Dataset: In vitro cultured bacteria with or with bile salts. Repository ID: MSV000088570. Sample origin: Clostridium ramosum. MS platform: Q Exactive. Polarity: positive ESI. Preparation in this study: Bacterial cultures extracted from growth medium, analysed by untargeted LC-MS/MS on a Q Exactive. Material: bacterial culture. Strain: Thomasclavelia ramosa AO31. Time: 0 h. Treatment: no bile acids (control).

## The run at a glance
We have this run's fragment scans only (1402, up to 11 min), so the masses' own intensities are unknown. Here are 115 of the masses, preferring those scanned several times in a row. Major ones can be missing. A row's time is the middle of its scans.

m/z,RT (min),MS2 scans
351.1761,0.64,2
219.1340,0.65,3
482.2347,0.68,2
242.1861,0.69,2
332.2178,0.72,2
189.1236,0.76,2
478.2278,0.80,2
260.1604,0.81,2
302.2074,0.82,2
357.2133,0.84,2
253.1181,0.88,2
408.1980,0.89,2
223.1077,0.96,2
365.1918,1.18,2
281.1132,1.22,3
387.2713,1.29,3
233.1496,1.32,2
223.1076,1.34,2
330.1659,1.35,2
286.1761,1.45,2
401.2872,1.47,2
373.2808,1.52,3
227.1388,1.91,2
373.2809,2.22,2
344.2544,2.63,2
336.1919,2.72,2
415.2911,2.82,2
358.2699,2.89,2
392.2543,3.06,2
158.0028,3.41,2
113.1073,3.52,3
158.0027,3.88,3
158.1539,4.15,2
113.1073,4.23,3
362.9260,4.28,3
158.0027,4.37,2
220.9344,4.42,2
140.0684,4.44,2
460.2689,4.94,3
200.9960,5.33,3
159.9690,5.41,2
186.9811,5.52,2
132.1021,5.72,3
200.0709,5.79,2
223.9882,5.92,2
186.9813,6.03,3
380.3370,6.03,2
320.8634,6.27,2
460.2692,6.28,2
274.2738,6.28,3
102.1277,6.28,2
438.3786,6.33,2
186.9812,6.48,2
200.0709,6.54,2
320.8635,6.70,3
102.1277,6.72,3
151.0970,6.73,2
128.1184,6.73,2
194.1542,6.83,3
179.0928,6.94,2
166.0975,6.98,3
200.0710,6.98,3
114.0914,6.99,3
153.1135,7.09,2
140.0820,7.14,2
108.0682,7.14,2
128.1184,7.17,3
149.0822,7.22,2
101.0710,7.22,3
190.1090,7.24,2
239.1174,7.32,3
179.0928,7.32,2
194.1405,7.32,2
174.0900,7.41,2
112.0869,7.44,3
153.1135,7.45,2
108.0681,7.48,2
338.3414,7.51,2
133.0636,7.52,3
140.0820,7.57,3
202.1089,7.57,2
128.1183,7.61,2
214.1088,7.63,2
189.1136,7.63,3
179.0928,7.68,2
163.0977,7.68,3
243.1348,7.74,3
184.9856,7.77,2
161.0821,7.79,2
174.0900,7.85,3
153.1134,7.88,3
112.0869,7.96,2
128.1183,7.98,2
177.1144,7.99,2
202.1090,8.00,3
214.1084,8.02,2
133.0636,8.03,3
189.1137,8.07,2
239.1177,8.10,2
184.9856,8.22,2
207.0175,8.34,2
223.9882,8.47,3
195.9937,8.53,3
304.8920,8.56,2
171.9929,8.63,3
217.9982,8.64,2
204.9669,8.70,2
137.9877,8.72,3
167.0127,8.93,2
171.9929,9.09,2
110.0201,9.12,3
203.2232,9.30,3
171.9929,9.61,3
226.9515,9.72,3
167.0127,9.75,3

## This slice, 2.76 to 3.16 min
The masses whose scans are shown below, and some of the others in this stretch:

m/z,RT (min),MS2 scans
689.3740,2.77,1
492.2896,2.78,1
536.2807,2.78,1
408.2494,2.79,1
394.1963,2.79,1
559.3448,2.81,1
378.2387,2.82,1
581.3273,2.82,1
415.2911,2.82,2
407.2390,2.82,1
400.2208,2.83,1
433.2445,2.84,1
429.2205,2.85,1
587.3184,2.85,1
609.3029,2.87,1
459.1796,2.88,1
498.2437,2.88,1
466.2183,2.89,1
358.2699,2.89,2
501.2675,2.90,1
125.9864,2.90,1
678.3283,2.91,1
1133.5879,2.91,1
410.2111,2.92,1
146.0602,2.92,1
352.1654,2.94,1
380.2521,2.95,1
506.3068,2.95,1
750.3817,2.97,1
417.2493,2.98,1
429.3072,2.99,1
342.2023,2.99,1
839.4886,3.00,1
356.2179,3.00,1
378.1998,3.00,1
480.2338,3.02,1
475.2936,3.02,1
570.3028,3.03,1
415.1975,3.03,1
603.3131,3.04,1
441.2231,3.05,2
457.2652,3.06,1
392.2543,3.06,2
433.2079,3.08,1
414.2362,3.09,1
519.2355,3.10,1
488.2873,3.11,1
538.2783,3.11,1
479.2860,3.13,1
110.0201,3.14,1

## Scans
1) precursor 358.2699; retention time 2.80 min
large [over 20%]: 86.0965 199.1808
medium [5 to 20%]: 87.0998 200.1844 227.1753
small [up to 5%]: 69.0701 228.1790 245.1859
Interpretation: Ion C18H36N3O4+, likely [M+H]+ of C18H35N3O4; structure open. (p = 0.99).
Peak formulas, by exact mass:
- 86.0965 = C5H12N+
- 199.1808 = C11H23N2O+
- 227.1753 = C12H23N2O2+
- 245.1859 = C12H25N2O3+
Candidates for C18H35N3O4 [M+H]+, with the chance of each:
- Leu-leu-leu, CC(C)CC(N)C(=O)NC(CC(C)C)C(=O)NC(CC(C)C)C(=O)O 15%
- Ile-Ile-Ile, CCC(C)C(N)C(=O)NC(C(=O)NC(C(=O)O)C(C)CC)C(C)CC 4%
- none of these 81%

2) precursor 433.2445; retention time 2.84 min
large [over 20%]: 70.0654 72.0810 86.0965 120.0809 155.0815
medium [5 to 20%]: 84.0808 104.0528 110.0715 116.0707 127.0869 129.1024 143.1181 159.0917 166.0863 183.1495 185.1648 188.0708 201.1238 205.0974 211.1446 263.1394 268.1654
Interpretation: Tentative composition C22H33N4O5+. (p = 0.56).
Peak formulas, by exact mass:
- 70.0654 = C4H8N+
- 72.0810 = C4H10N+
- 84.0808 = C5H10N+
- 86.0965 = C5H12N+
- 110.0715 = C5H8N3+
- 116.0707 = C5H10NO2+
- 120.0809 = C8H10N+
- 127.0869 = C6H11N2O+
- 129.1024 = C6H13N2O+
- 143.1181 = C7H15N2O+
- 155.0815 = C7H11N2O2+
- 159.0917 = C10H11N2+
- 166.0863 = C9H12NO2+
- 183.1495 = C10H19N2O+
- 185.1648 = C10H21N2O+
- 188.0708 = C11H10NO2+
- 201.1238 = C9H17N2O3+
- 205.0974 = C11H13N2O2+
- 211.1446 = C11H19N2O2+
- 263.1394 = C14H19N2O3+
- 268.1654 = C13H22N3O3+

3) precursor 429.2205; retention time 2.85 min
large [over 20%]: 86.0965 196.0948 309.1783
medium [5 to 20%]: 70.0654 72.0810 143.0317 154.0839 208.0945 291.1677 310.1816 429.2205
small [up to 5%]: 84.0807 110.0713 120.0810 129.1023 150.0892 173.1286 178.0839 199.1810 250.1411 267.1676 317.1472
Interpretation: By mass alone: 86.0965 C5H12N+, 72.0810 C4H10N+, 70.0654 C4H8N+. Possible markers: 86.0965 (leucine or isoleucine immonium).

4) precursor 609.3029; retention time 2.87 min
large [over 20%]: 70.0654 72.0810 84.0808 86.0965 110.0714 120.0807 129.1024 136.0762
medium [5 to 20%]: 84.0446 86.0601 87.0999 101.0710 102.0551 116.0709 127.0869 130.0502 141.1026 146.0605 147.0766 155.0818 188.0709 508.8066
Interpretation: Ion C29H42N6NaO7+, likely [M+Na]+ of C29H42N6O7; structure open. (p = 0.89). Class: Polypeptides. This ion alone may not settle the call.
Peak formulas, by exact mass:
- 70.0654 = C4H8N+
- 72.0810 = C4H10N+
- 84.0446 = C4H6NO+
- 84.0808 = C5H10N+
- 86.0601 = C4H8NO+
- 86.0965 = C5H12N+
- 101.0710 = C4H9N2O+
- 102.0551 = C4H8NO2+
- 110.0714 = C5H8N3+
- 116.0709 = C5H10NO2+
- 120.0807 = C8H10N+
- 127.0869 = C6H11N2O+
- 129.1024 = C6H13N2O+
- 130.0502 = C5H8NO3+
- 136.0762 = C8H10NO+
- 141.1026 = C7H13N2O+
- 146.0605 = C9H8NO+
- 147.0766 = C5H11N2O3+
- 155.0818 = C7H11N2O2+
- 188.0709 = C11H10NO2+

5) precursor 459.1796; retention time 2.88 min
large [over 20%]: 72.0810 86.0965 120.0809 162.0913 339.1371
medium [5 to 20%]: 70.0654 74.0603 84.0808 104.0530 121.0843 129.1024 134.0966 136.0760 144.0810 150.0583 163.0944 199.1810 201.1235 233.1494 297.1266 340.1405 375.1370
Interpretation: Tentative formulas, best first: C20H31N2O8S+, score 0.27. Precursor loses C6H10O5 to 297.1266. By mass alone: 144.0810 C10H10N+, 136.0760 C8H10NO+, 134.0966 C9H12N+, 129.1024 C6H13N2O+, 120.0809 C8H10N+, 86.0965 C5H12N+, 84.0808 C5H10N+, 74.0603 C3H8NO+, 72.0810 C4H10N+, 70.0654 C4H8N+. Possible markers: 120.0809 (phenylalanine immonium), 86.0965 (leucine or isoleucine immonium).

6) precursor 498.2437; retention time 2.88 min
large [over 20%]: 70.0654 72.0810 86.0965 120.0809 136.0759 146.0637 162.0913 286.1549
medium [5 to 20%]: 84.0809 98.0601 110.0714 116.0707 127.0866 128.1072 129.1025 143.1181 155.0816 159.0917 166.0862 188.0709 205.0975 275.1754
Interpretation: Tentative composition C23H36N3O9+. This scan alone may not settle the call. (p = 0.68).
Peak formulas, by exact mass:
- 70.0654 = C4H8N+
- 72.0810 = C4H10N+
- 84.0809 = C5H10N+
- 86.0965 = C5H12N+
- 98.0601 = C5H8NO+
- 110.0714 = C5H8N3+
- 116.0707 = C5H10NO2+
- 120.0809 = C8H10N+
- 127.0866 = C6H11N2O+
- 128.1072 = C7H14NO+
- 129.1025 = C6H13N2O+
- 136.0759 = C8H10NO+
- 143.1181 = C7H15N2O+
- 155.0816 = C7H11N2O2+
- 159.0917 = C10H11N2+
- 162.0913 = C10H12NO+
- 166.0862 = C9H12NO2+
- 188.0709 = C11H10NO2+
- 205.0975 = C11H13N2O2+
- 275.1754 = C16H23N2O2+
- 286.1549 = C16H20N3O2+

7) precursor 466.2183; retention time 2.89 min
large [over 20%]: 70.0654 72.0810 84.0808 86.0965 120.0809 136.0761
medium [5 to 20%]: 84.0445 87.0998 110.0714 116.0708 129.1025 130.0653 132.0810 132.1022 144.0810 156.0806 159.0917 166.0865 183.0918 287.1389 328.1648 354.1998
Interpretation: Tentative composition C22H32N3O8+. The call may need more than this one scan. (p = 0.68).
Peak formulas, by exact mass:
- 70.0654 = C4H8N+
- 72.0810 = C4H10N+
- 84.0445 = C4H6NO+
- 84.0808 = C5H10N+
- 86.0965 = C5H12N+
- 110.0714 = C5H8N3+
- 116.0708 = C5H10NO2+
- 120.0809 = C8H10N+
- 129.1025 = C6H13N2O+
- 130.0653 = C9H8N+
- 132.0810 = C9H10N+
- 132.1022 = C6H14NO2+
- 136.0761 = C8H10NO+
- 144.0810 = C10H10N+
- 156.0806 = C11H10N+
- 159.0917 = C10H11N2+
- 166.0865 = C9H12NO2+
- 183.0918 = C12H11N2+
- 287.1389 = C16H19N2O3+
- 328.1648 = C18H22N3O3+

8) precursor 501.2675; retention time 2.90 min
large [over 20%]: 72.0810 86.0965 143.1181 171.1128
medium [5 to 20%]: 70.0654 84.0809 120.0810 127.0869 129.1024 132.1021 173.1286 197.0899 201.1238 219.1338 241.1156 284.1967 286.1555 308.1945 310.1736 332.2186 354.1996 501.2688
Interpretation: Ion C24H38N4NaO6+, likely [M+Na]+ of C24H38N4O6; structure open. This ion alone may not settle the call. (p = 0.74).
Peak formulas, by exact mass:
- 70.0654 = C4H8N+
- 72.0810 = C4H10N+
- 84.0809 = C5H10N+
- 86.0965 = C5H12N+
- 120.0810 = C8H10N+
- 127.0869 = C6H11N2O+
- 129.1024 = C6H13N2O+
- 132.1021 = C6H14NO2+
- 143.1181 = C7H15N2O+
- 171.1128 = C8H15N2O2+
- 173.1286 = C8H17N2O2+
- 197.0899 = C7H14N2NaO3+
- 201.1238 = C9H17N2O3+
- 219.1338 = C9H19N2O4+
- 241.1156 = C9H18N2NaO4+
- 284.1967 = C14H26N3O3+
- 286.1555 = C16H20N3O2+
- 308.1945 = C14H27N3NaO3+
- 310.1736 = C13H25N3NaO4+
- 354.1996 = C15H29N3NaO5+
- 501.2688 = C24H38N4NaO6+ (precursor)

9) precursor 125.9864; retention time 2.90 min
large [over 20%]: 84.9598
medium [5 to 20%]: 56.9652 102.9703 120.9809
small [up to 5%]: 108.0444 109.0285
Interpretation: Reads as calcium adduct ion (CaC3H4NO2+). (p = 0.65)

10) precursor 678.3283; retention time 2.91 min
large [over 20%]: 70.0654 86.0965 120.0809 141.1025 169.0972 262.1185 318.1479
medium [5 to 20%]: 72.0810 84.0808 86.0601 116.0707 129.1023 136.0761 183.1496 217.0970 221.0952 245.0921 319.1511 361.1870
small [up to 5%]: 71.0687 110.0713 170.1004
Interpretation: Tentative composition C31H48N7O8S+. (p = 0.83).
Peak formulas, by exact mass:
- 70.0654 = C4H8N+
- 72.0810 = C4H10N+
- 84.0808 = C5H10N+
- 86.0601 = C4H8NO+
- 86.0965 = C5H12N+
- 110.0713 = C5H8N3+
- 116.0707 = C5H10NO2+
- 120.0809 = C8H10N+
- 129.1023 = C6H13N2O+
- 136.0761 = C8H10NO+
- 141.1025 = C7H13N2O+
- 169.0972 = C8H13N2O2+
- 183.1496 = C10H19N2O+
- 217.0970 = C12H13N2O2+
- 221.0952 = C8H17N2O3S+
- 262.1185 = C13H16N3O3+

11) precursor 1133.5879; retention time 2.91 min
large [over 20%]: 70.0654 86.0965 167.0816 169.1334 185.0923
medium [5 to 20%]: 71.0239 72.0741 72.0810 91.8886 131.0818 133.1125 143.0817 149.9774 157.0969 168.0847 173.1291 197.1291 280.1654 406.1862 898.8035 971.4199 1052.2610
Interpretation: By mass alone: 173.1291 C8H17N2O2+, 169.1334 C9H17N2O+, 167.0816 C8H11N2O2+, 143.0817 C6H11N2O2+, 131.0818 C5H11N2O2+, 86.0965 C5H12N+, 72.0810 C4H10N+, 71.0239 C2H3N2O+, 70.0654 C4H8N+. Possible markers: 86.0965 (leucine or isoleucine immonium), 70.0654 (proline immonium).

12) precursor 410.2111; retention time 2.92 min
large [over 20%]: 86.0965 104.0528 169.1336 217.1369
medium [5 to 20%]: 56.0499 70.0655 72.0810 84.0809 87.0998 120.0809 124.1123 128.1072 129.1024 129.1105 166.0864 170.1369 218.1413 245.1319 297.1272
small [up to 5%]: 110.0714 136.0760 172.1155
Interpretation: Tentatively Ile-Met-Phe, CCC(C)C(N)C(=O)NC(CCSC)C(=O)NC(Cc1ccccc1)C(=O)O or a related isomer (C20H31N3O4S, [M+H]+). (p = 0.52). Class: Polypeptides.
Peak formulas, by exact mass:
- 56.0499 = C3H6N+
- 70.0655 = C4H8N+
- 72.0810 = C4H10N+
- 84.0809 = C5H10N+
- 86.0965 = C5H12N+
- 104.0528 = C4H10NS+
- 110.0714 = C5H8N3+
- 120.0809 = C8H10N+
- 124.1123 = C8H14N+
- 128.1072 = C7H14NO+
- 129.1024 = C6H13N2O+
- 136.0760 = C8H10NO+
- 166.0864 = C9H12NO2+
- 169.1336 = C9H17N2O+
- 172.1155 = C9H18NS+
- 217.1369 = C10H21N2OS+
- 297.1272 = C14H21N2O3S+
Candidates for C20H31N3O4S [M+H]+, with the chance of each:
- Ile-Met-Phe, CCC(C)C(N)C(=O)NC(CCSC)C(=O)NC(Cc1ccccc1)C(=O)O 13%
- Leu-Met-Phe, CSCCC(NC(=O)C(N)CC(C)C)C(=O)NC(Cc1ccccc1)C(=O)O 7%
- none of these 80%

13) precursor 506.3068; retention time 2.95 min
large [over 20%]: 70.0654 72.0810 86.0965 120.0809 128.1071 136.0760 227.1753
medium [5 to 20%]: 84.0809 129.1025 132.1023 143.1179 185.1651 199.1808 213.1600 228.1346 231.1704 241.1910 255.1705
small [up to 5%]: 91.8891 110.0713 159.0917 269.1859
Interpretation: By mass alone: 143.1179 C7H15N2O+, 136.0760 C8H10NO+, 132.1023 C6H14NO2+, 129.1025 C6H13N2O+, 128.1071 C7H14NO+, 120.0809 C8H10N+, 86.0965 C5H12N+, 84.0809 C5H10N+, 72.0810 C4H10N+, 70.0654 C4H8N+. Possible markers: 136.0760 (tyrosine immonium), 120.0809 (phenylalanine immonium), 86.0965 (leucine or isoleucine immonium).

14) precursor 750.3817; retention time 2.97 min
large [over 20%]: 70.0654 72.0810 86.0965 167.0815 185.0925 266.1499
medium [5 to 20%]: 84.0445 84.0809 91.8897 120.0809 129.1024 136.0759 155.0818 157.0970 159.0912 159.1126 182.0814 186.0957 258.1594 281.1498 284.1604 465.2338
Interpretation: Ion C38H52N7O9+, likely [M+H]+ of C38H51N7O9; structure open. (p = 0.83).
Peak formulas, by exact mass:
- 70.0654 = C4H8N+
- 72.0810 = C4H10N+
- 84.0445 = C4H6NO+
- 84.0809 = C5H10N+
- 86.0965 = C5H12N+
- 120.0809 = C8H10N+
- 129.1024 = C6H13N2O+
- 136.0759 = C8H10NO+
- 155.0818 = C7H11N2O2+
- 157.0970 = C7H13N2O2+
- 159.0912 = C10H11N2+
- 159.1126 = C7H15N2O2+
- 167.0815 = C8H11N2O2+
- 182.0814 = C9H12NO3+
- 185.0925 = C8H13N2O3+
- 258.1594 = C15H20N3O+
- 266.1499 = C13H20N3O3+
- 281.1498 = C14H21N2O4+
- 284.1604 = C13H22N3O4+
- 465.2338 = C22H33N4O7+
Candidates for C38H51N7O9 [M+H]+, with the chance of each:
- CC(C)C(N)C(=O)NC(Cc1c[nH]c2ccccc12)C(=O)N1CCCC1C(=O)NC(CO)C(=O)NC(C(=O)NC(Cc1ccc(O)cc1)C(=O)O)C(C)C (in silico) 11%
- CC(C)C(NC(=O)C(CO)NC(=O)C1CCCN1C(=O)C(NC(=O)C(N)Cc1c[nH]c2ccccc12)C(C)C)C(=O)NC(Cc1ccc(O)cc1)C(=O)O 4%
- none of these 85%

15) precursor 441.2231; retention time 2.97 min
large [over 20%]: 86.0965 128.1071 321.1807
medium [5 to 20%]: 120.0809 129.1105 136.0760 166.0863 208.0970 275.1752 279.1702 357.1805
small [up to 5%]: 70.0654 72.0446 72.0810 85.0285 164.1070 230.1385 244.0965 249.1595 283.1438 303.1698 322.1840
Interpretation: Ion C21H33N2O8+, likely [M+H]+ of C21H32N2O8; structure open. (p = 0.89). Class: Carboxylic acids and derivatives.
Peak formulas, by exact mass:
- 72.0810 = C4H10N+
- 86.0965 = C5H12N+
- 120.0809 = C8H10N+
- 128.1071 = C7H14NO+
- 136.0760 = C8H10NO+
- 166.0863 = C9H12NO2+
- 208.0970 = C11H14NO3+
- 249.1595 = C14H21N2O2+
- 275.1752 = C16H23N2O2+
- 279.1702 = C15H23N2O3+
- 321.1807 = C17H25N2O4+
- 357.1805 = C20H25N2O4+
Candidates for C21H32N2O8 [M+H]+, with the chance of each:
- CC(C)CC(NC1OC(CO)C(O)C(O)C1O)C(=O)NC(Cc1ccccc1)C(=O)O (in silico) 11%
- none of these 89%

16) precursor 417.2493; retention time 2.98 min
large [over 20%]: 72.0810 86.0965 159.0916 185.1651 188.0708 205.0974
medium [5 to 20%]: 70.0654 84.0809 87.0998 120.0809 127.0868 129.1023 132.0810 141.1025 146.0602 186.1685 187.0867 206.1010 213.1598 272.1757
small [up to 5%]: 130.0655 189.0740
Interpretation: Tentatively CC(C)CC(NC(=O)C(N)C(C)C)C(=O)NC(Cc1c[nH]c2ccccc12)C(=O)O or a related isomer (C22H32N4O4, [M+H]+). (p = 0.52).
Peak formulas, by exact mass:
- 70.0654 = C4H8N+
- 72.0810 = C4H10N+
- 84.0809 = C5H10N+
- 86.0965 = C5H12N+
- 120.0809 = C8H10N+
- 127.0868 = C6H11N2O+
- 129.1023 = C6H13N2O+
- 130.0655 = C9H8N+
- 132.0810 = C9H10N+
- 141.1025 = C7H13N2O+
- 146.0602 = C9H8NO+
- 159.0916 = C10H11N2+
- 185.1651 = C10H21N2O+
- 187.0867 = C11H11N2O+
- 188.0708 = C11H10NO2+
- 205.0974 = C11H13N2O2+
- 213.1598 = C11H21N2O2+
- 272.1757 = C16H22N3O+
Candidates for C22H32N4O4 [M+H]+, with the chance of each:
- CC(C)CC(NC(=O)C(N)C(C)C)C(=O)NC(Cc1c[nH]c2ccccc12)C(=O)O 14%
- CCC(C)C(NC(=O)C(N)C(C)C)C(=O)NC(Cc1c[nH]c2ccccc12)C(=O)O 5%
- none of these 81%

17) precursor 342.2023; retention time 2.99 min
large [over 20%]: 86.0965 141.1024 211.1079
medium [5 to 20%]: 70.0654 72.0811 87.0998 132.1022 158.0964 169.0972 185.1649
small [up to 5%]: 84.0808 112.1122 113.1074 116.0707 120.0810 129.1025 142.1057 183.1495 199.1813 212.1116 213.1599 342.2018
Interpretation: Tentative composition C16H28N3O5+. (p = 0.82).
Peak formulas, by exact mass:
- 70.0654 = C4H8N+
- 72.0811 = C4H10N+
- 86.0965 = C5H12N+
- 120.0810 = C8H10N+
- 132.1022 = C6H14NO2+
- 141.1024 = C7H13N2O+
- 158.0964 = C11H12N+
- 169.0972 = C8H13N2O2+
- 183.1495 = C10H19N2O+
- 185.1649 = C10H21N2O+
- 211.1079 = C10H15N2O3+
- 342.2018 = C16H28N3O5+ (precursor)

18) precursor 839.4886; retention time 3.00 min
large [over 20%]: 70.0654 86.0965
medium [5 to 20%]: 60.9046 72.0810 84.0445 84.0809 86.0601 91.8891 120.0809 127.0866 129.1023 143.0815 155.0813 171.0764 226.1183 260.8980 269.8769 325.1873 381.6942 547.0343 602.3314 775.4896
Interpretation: By mass alone: 171.0764 C7H11N2O3+, 155.0813 C7H11N2O2+, 143.0815 C6H11N2O2+, 129.1023 C6H13N2O+, 127.0866 C6H11N2O+, 120.0809 C8H10N+, 86.0965 C5H12N+, 86.0601 C4H8NO+, 84.0809 C5H10N+, 84.0445 C4H6NO+, 72.0810 C4H10N+, 70.0654 C4H8N+. Possible markers: 86.0965 (leucine or isoleucine immonium), 70.0654 (proline immonium).

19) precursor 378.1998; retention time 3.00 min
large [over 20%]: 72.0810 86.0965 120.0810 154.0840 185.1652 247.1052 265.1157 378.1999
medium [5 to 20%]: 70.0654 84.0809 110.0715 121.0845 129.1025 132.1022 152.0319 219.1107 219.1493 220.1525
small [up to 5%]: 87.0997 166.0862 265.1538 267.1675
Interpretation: Ion C17H29N3NaO5+, likely [M+Na]+ of C17H29N3O5; structure open. (p = 0.77).
Peak formulas, by exact mass:
- 70.0654 = C4H8N+
- 72.0810 = C4H10N+
- 84.0809 = C5H10N+
- 86.0965 = C5H12N+
- 110.0715 = C5H8N3+
- 120.0810 = C8H10N+
- 129.1025 = C6H13N2O+
- 132.1022 = C6H14NO2+
- 152.0319 = C5H7NNaO3+
- 154.0840 = C6H13NNaO2+
- 166.0862 = C9H12NO2+
- 185.1652 = C10H21N2O+
- 219.1107 = C10H16N2NaO2+
- 219.1493 = C13H19N2O+
- 247.1052 = C11H16N2NaO3+
- 265.1157 = C11H18N2NaO4+
- 265.1538 = C14H21N2O3+
- 267.1675 = C12H24N2NaO3+
- 378.1999 = C17H29N3NaO5+ (precursor)

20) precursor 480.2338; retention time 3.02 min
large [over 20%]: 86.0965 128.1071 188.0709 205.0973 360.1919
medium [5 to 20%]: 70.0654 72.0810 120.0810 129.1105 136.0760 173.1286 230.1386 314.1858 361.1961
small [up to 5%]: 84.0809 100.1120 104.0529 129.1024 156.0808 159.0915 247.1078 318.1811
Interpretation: Ion C23H34N3O8+, likely [M+H]+ of C23H33N3O8; structure open. (p = 0.80).
Peak formulas, by exact mass:
- 70.0654 = C4H8N+
- 72.0810 = C4H10N+
- 84.0809 = C5H10N+
- 86.0965 = C5H12N+
- 100.1120 = C6H14N+
- 120.0810 = C8H10N+
- 128.1071 = C7H14NO+
- 129.1024 = C6H13N2O+
- 136.0760 = C8H10NO+
- 156.0808 = C11H10N+
- 159.0915 = C10H11N2+
- 173.1286 = C8H17N2O2+
- 188.0709 = C11H10NO2+
- 205.0973 = C11H13N2O2+
- 230.1386 = C11H20NO4+
- 247.1078 = C13H15N2O3+
- 314.1858 = C18H24N3O2+
- 318.1811 = C17H24N3O3+
- 360.1919 = C19H26N3O4+

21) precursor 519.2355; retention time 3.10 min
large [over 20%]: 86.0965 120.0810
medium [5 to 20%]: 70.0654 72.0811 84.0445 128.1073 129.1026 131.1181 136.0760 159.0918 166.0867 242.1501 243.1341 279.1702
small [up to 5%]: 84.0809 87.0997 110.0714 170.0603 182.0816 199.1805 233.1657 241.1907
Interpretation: Tentative formulas, best first: C27H31N6O5+, score 0.09. By mass alone: 166.0867 C9H12NO2+, 159.0918 C10H11N2+, 136.0760 C8H10NO+, 131.1181 C6H15N2O+, 129.1026 C6H13N2O+, 128.1073 C7H14NO+, 120.0810 C8H10N+, 86.0965 C5H12N+, 84.0445 C4H6NO+, 72.0811 C4H10N+, 70.0654 C4H8N+. Possible markers: 120.0810 (phenylalanine immonium), 86.0965 (leucine or isoleucine immonium).

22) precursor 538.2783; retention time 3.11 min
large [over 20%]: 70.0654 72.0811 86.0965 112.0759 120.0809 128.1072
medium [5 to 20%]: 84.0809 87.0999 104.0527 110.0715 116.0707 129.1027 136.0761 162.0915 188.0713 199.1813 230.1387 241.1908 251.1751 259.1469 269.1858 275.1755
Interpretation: By mass alone: 136.0761 C8H10NO+, 129.1027 C6H13N2O+, 128.1072 C7H14NO+, 120.0809 C8H10N+, 116.0707 C5H10NO2+, 112.0759 C6H10NO+, 110.0715 C5H8N3+, 86.0965 C5H12N+, 84.0809 C5H10N+, 72.0811 C4H10N+, 70.0654 C4H8N+. Possible markers: 120.0809 (phenylalanine immonium), 86.0965 (leucine or isoleucine immonium), 84.0809 (lysine or pipecolate immonium).

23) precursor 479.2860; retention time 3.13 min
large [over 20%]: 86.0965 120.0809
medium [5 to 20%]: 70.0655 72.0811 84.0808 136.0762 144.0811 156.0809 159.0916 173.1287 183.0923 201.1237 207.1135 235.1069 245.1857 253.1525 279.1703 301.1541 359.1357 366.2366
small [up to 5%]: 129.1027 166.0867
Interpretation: Ion C24H39N4O6+, likely [M+H]+ of C24H38N4O6; structure open. (p = 0.90).
Peak formulas, by exact mass:
- 70.0655 = C4H8N+
- 72.0811 = C4H10N+
- 84.0808 = C5H10N+
- 86.0965 = C5H12N+
- 120.0809 = C8H10N+
- 129.1027 = C6H13N2O+
- 136.0762 = C8H10NO+
- 144.0811 = C10H10N+
- 156.0809 = C11H10N+
- 159.0916 = C10H11N2+
- 166.0867 = C9H12NO2+
- 173.1287 = C8H17N2O2+
- 183.0923 = C12H11N2+
- 201.1237 = C9H17N2O3+
- 207.1135 = C11H15N2O2+
- 245.1857 = C12H25N2O3+
- 279.1703 = C15H23N2O3+
- 301.1541 = C17H21N2O3+

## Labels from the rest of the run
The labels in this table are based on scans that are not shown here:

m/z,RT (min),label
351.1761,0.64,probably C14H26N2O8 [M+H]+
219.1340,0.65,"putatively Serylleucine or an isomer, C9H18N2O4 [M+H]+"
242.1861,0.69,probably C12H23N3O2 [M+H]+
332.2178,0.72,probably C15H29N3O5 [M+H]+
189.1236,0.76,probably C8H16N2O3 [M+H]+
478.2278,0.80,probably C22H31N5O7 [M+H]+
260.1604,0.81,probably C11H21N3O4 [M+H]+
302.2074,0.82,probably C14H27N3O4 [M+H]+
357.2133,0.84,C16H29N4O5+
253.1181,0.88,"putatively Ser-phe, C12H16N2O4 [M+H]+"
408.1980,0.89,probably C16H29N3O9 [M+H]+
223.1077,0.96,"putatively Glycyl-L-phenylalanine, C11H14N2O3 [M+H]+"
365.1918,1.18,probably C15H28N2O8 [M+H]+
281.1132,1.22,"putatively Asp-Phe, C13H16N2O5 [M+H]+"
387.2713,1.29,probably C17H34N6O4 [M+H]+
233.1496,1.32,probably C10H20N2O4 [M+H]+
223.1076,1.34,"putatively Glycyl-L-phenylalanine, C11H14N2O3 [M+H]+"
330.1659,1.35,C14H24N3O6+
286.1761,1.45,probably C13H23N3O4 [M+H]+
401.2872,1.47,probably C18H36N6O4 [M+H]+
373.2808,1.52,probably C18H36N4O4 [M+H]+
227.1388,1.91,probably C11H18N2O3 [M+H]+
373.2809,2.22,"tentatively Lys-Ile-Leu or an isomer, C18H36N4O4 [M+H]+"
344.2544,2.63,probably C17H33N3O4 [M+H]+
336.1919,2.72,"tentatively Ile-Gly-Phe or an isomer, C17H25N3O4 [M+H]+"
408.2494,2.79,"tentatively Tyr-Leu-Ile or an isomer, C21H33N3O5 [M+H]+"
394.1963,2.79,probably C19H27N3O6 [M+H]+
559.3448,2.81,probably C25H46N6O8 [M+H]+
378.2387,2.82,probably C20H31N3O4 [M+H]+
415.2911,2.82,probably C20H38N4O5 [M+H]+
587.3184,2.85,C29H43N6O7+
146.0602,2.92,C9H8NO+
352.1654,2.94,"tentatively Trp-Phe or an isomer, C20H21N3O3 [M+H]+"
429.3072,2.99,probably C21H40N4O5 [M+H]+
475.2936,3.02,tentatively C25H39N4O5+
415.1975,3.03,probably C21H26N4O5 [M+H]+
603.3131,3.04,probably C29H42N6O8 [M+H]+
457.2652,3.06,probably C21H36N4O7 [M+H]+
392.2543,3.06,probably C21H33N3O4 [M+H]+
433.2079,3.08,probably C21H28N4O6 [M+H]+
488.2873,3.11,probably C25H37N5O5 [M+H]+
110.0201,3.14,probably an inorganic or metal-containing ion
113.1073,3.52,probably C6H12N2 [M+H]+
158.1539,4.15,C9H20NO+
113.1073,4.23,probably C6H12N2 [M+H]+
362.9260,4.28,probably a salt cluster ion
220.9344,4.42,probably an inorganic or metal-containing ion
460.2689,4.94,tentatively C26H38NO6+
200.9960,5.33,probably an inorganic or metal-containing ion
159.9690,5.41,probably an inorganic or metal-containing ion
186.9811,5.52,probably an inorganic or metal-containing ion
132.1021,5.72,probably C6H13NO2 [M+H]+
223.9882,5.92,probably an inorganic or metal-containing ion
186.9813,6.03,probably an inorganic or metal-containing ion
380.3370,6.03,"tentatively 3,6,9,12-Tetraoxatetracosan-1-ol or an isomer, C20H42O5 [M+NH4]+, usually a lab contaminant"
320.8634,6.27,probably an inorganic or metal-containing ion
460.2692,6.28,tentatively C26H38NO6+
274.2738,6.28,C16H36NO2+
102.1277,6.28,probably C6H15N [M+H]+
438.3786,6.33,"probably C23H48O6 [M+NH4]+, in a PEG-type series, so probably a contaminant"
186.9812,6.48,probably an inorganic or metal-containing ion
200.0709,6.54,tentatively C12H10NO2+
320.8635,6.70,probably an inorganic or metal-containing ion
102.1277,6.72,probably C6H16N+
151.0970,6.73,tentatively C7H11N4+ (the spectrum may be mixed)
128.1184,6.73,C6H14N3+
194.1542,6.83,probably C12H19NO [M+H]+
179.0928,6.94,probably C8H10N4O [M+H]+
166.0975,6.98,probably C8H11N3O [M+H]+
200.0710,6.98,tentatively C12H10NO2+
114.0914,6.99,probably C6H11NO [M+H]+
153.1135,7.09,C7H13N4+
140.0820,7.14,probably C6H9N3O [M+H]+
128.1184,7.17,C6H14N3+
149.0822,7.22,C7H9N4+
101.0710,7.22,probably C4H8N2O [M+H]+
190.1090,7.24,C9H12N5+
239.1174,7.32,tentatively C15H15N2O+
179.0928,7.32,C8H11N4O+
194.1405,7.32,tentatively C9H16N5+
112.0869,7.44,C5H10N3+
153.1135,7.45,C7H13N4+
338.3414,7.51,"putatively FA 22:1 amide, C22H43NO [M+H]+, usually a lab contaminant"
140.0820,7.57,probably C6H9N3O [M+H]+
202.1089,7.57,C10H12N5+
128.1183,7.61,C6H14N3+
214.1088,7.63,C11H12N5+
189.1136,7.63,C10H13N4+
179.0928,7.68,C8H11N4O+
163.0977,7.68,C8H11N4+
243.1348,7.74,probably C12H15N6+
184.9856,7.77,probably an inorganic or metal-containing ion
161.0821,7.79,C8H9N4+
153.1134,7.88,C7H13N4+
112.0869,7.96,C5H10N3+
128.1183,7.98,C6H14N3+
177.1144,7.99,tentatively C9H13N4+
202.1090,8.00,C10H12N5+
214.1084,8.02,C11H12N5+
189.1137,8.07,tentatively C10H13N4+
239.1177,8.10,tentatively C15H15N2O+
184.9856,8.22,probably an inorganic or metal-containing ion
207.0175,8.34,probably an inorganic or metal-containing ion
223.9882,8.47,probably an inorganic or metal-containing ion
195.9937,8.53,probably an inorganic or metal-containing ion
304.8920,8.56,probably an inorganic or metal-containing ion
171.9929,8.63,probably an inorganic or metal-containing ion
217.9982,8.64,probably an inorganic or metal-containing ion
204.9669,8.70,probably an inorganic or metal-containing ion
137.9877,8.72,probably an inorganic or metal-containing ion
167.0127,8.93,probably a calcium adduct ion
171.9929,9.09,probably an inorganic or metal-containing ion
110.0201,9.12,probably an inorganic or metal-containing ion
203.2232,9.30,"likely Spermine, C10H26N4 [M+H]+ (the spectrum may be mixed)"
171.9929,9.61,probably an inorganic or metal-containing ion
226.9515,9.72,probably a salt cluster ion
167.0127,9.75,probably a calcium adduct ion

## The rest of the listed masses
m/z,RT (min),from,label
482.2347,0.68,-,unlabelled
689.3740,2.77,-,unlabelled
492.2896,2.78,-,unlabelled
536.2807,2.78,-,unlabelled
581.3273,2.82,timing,probably [M+Na]+ of the molecule that gives 559.3448 (C25H46N6O8)
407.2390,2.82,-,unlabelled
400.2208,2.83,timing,probably [M+Na]+ of the molecule that gives 378.2387 (C20H31N3O4)
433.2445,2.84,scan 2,tentatively C22H33N4O5+
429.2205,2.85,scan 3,unlabelled
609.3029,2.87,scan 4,probably C29H42N6O7 [M+Na]+
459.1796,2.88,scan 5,unlabelled
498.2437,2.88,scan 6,tentatively C23H36N3O9+
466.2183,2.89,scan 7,tentatively C22H32N3O8+
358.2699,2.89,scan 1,probably C18H35N3O4 [M+H]+
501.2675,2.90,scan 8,probably C24H38N4O6 [M+Na]+
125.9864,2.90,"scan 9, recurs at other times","probably a calcium adduct ion (perhaps background, or a peak's tail)"
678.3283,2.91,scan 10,tentatively C31H48N7O8S+
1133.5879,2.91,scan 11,unlabelled
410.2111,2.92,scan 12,"tentatively Ile-Met-Phe or an isomer, C20H31N3O4S [M+H]+"
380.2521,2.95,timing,probably [M+Na]+ of the molecule that gives 358.2699 (C18H35N3O4)
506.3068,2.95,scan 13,unlabelled
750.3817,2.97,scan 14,probably C38H51N7O9 [M+H]+
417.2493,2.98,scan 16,"tentatively CC(C)CC(NC(=O)C(N)C(C)C)C(=O)NC(Cc1c[nH]c2ccccc12)C(=O)O or an isomer, C22H32N4O4 [M+H]+"
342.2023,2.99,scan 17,tentatively C16H28N3O5+
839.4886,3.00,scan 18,unlabelled
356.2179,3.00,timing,probably [M+H]+ of the molecule that gives 378.1998 (C17H29N3O5)
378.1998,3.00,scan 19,probably C17H29N3O5 [M+Na]+
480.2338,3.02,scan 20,probably C23H33N3O8 [M+H]+
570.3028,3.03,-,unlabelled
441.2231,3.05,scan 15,probably C21H32N2O8 [M+H]+
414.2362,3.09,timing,probably [M+Na]+ of the molecule that gives 392.2543 (C21H33N3O4)
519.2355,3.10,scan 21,unlabelled
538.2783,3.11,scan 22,unlabelled
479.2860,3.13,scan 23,probably C24H38N4O6 [M+H]+
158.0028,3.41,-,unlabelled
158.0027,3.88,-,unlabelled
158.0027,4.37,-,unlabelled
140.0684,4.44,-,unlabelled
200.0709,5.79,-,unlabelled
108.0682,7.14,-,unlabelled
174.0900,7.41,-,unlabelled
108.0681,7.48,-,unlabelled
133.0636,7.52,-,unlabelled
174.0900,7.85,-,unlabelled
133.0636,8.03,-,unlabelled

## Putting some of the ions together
- At 2.81 min, 2 masses probably come from one molecule, C25H46N6O8: 559.3448 [M+H]+ and 581.3273 [M+Na]+.
- At 2.82 min, 2 masses probably come from one molecule, C20H31N3O4: 378.2387 [M+H]+ and 400.2208 [M+Na]+.
- At 2.89 min, 2 masses probably come from one molecule, C18H35N3O4: 358.2699 [M+H]+ and 380.2521 [M+Na]+.
- At 3.00 min, 2 masses probably come from one molecule, C17H29N3O5: 378.1998 [M+Na]+ and 356.2179 [M+H]+.
- At 3.06 min, 2 masses probably come from one molecule, C21H33N3O4: 392.2543 [M+H]+ and 414.2362 [M+Na]+.